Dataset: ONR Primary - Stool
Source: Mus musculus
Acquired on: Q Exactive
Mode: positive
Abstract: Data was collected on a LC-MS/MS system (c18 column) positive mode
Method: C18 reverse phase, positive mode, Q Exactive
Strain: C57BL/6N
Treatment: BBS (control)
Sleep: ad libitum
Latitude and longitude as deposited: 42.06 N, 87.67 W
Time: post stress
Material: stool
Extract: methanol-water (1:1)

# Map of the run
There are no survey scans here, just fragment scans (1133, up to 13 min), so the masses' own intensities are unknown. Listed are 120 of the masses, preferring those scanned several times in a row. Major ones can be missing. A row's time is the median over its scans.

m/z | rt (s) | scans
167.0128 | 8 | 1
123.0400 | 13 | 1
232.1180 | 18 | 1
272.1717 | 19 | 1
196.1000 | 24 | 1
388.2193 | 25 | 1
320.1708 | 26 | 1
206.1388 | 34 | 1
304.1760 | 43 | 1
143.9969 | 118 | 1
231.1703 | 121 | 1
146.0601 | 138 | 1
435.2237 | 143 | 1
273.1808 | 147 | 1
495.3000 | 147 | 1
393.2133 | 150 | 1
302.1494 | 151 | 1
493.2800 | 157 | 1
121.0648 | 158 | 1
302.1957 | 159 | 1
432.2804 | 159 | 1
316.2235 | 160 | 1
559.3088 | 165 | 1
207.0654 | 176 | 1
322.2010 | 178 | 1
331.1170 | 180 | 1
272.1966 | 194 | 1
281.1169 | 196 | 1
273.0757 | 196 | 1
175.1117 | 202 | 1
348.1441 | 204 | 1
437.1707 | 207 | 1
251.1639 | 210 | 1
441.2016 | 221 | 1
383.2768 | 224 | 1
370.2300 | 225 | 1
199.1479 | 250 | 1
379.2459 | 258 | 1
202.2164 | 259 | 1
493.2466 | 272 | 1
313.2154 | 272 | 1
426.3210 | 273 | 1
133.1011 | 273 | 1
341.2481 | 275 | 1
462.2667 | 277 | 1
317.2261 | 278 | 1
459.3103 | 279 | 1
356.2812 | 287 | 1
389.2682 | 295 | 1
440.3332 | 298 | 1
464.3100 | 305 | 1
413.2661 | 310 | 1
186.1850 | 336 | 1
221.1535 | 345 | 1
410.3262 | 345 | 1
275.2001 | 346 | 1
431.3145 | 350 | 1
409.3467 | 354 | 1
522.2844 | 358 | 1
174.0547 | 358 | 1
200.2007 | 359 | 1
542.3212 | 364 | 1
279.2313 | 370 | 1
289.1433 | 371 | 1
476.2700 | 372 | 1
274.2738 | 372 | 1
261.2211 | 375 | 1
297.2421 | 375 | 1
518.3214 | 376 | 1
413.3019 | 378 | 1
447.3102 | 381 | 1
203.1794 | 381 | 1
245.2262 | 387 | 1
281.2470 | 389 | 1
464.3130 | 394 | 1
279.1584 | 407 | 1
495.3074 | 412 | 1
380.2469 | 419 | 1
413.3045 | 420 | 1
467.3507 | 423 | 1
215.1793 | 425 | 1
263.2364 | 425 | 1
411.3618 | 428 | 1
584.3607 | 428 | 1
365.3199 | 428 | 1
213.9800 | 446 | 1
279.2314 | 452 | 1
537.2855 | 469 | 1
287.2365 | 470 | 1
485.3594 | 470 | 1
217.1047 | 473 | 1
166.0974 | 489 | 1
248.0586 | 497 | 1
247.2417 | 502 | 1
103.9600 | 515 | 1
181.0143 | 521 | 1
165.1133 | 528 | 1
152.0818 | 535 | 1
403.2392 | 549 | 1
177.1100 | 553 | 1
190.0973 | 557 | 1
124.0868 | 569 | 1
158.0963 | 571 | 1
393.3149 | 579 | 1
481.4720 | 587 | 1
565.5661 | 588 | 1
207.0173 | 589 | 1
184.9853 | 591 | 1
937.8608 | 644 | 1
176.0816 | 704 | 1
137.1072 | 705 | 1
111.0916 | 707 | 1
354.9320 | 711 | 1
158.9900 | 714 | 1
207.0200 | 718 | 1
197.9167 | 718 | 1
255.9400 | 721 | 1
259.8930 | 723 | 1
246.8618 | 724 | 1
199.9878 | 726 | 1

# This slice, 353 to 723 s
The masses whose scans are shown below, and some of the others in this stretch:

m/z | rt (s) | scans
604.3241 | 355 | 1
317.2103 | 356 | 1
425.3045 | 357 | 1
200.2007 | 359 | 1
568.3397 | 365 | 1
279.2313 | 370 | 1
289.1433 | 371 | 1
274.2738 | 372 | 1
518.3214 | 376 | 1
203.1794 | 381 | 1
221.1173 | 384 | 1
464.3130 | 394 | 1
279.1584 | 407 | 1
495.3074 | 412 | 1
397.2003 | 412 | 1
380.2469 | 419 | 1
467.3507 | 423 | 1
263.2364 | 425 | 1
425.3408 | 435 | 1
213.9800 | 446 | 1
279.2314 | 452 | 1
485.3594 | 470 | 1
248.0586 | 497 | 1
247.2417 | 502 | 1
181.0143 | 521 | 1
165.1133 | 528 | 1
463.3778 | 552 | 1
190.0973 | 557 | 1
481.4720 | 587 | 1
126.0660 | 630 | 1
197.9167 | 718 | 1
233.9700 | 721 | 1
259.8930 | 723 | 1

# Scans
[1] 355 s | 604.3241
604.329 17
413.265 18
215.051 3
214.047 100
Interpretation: Ion formula probably C34H47NNaO7+. Confidence 0.64.
Ranked candidates for C34H47NO7 [M+Na]+: CC(CCC(=O)O)C1CCC2C3C(O)CC4CC(OC(=O)CC5C(=O)Nc6ccccc65)CCC4(C)C3CC(O)C12C (in silico) 0.23; something else 0.77
Annotated peaks: 214.047: C10H9NNaO3+; 413.265: C24H38NaO4+; 604.329: precursor

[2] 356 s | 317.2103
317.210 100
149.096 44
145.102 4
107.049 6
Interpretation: Ion C20H29O3+, likely [M+H]+ of C20H28O3; structure open. Confidence 0.76.
Ranked candidates for C20H28O3 [M+H]+: 12-Hydroxydehydroabietic Acid, CC(C)c1cc2c(cc1O)C1(C)CCCC(C)(C(=O)O)C1CC2 0.23; CC(C)C1=CC2=CCC3C(C)(C(=O)O)CCCC3(C)C2CC1=O 0.08; CC(C)=CC1C(C(=O)OCc2ccccc2OC(C)C)C1(C)C 0.04; something else 0.65
Annotated peaks: 107.049: C7H7O+; 149.096: C10H13O+; 317.210: precursor

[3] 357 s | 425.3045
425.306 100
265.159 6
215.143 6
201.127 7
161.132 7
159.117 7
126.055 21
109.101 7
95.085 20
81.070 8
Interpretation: Ion formula probably C28H41O3+. Confidence 0.80.
Annotated peaks: 81.070: C6H9+; 95.085: C7H11+; 109.101: C8H13+; 159.117: C12H15+; 161.132: C12H17+; 201.127: C14H17O+; 215.143: C15H19O+; 265.159: C19H21O+; 425.306: precursor

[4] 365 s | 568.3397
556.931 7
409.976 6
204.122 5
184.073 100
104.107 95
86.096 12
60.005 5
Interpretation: Fragments are those of a lysophosphatidylcholine. Mass fits LPC 22:6, C30H50NO7P, as [M+H]+. The chain is known only by its carbons and double bonds.
Annotated peaks: 86.096: C5H12N+; 104.107: C5H14NO+; 184.073: C5H15NO4P+; 204.122: C9H18NO4+

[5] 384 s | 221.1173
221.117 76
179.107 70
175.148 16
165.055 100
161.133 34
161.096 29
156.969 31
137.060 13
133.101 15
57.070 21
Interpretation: The ion is C13H17O3+. Confidence 0.99.
Annotated peaks: 57.070: C4H9+; 133.101: C10H13+ (loss of C3H4O3); 137.060: C8H9O2+ (loss of C5H8O); 161.096: C11H13O+ (loss of C2H4O2); 165.055: C9H9O3+ (loss of C4H8); 179.107: C11H15O2+ (loss of C2H2O); 221.117: precursor

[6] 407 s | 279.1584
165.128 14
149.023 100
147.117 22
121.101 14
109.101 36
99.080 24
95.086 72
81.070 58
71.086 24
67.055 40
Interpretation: Tentatively Dibutyl phthalate, CCCCOC(=O)c1ccccc1C(=O)OCCCC or a related isomer (C16H22O4, [M+H]+). Confidence 0.64.
Annotated peaks: 67.055: C5H7+; 71.086: C5H11+; 81.070: C6H9+; 95.086: C7H11+; 99.080: C6H11O+; 109.101: C8H13+; 121.101: C9H13+; 147.117: C11H15+; 149.023: C8H5O3+; 165.128: C11H17O+

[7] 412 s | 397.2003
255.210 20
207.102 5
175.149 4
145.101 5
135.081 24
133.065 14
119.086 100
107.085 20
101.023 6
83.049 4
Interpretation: Ion C24H29O5+, likely [M+H]+ of C24H28O5; structure open. Confidence 0.72.
Annotated peaks: 83.049: C5H7O+; 101.023: C4H5O3+; 107.085: C8H11+; 119.086: C9H11+; 133.065: C9H9O+; 135.081: C9H11O+; 145.101: C11H13+; 175.149: C13H19+; 207.102: C12H15O3+

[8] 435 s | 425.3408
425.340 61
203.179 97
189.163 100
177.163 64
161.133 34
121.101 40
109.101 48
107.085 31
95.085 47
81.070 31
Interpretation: Level 3: related to the [M+H-H2O]+ ion of Oleanolic acid, CC1(C)CCC2(C(=O)O)CCC3(C)C(=CCC4C5(C)CCC(O)C(C)(C)C5CCC43C)C2C1, with -CH2 (-14.0157 Da). Ion formula C29H45O2+. The formula is firmer than the structure.
Annotated peaks: 81.070: C6H9+; 95.085: C7H11+; 107.085: C8H11+; 109.101: C8H13+; 121.101: C9H13+; 161.133: C12H17+; 177.163: C13H21+; 189.163: C14H21+; 203.179: C15H23+; 425.340: precursor

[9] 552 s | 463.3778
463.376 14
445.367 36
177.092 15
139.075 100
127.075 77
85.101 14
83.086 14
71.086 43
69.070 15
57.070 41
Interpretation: The ion is C29H51O4+. Confidence 0.98.
Annotated peaks: 57.070: C4H9+; 69.070: C5H9+; 71.086: C5H11+; 83.086: C6H11+; 85.101: C6H13+; 127.075: C7H11O2+; 139.075: C8H11O2+; 177.092: C11H13O2+; 445.367: C29H49O3+ (loss of H2O); 463.376: precursor

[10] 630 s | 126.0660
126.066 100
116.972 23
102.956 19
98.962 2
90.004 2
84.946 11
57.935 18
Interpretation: Ion formula probably C5H8N3O+.

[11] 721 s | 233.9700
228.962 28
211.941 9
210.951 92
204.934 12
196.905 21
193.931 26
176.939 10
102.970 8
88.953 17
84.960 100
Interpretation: Reads as inorganic or metal-containing ion. Confidence 0.80.

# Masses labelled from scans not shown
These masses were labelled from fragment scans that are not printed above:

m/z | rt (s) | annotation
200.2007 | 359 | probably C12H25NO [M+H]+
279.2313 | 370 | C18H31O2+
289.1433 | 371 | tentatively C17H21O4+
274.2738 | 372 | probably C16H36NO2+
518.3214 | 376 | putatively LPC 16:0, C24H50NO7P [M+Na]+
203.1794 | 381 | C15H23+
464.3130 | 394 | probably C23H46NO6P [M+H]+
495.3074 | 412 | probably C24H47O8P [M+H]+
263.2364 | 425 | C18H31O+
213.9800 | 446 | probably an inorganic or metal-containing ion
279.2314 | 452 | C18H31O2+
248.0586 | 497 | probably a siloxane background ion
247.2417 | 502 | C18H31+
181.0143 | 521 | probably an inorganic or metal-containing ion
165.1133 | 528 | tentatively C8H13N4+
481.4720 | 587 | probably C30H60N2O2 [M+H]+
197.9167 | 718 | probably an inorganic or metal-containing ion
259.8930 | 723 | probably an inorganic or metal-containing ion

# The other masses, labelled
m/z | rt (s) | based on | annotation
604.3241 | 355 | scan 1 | tentatively C34H47NNaO7+
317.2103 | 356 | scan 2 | probably C20H28O3 [M+H]+
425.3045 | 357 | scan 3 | tentatively C28H41O3+
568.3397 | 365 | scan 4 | LPC 22:6, C30H50NO7P [M+H]+
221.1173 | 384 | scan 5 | C13H17O3+
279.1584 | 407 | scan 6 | tentatively Dibutyl phthalate or an isomer, C16H22O4 [M+H]+, usually a lab contaminant
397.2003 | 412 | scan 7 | probably C24H28O5 [M+H]+
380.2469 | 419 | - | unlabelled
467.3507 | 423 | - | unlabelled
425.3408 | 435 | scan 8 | C29H45O2+
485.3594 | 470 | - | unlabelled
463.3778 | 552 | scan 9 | C29H51O4+
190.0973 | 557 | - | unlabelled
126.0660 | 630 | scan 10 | tentatively C5H8N3O+
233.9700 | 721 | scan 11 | probably an inorganic or metal-containing ion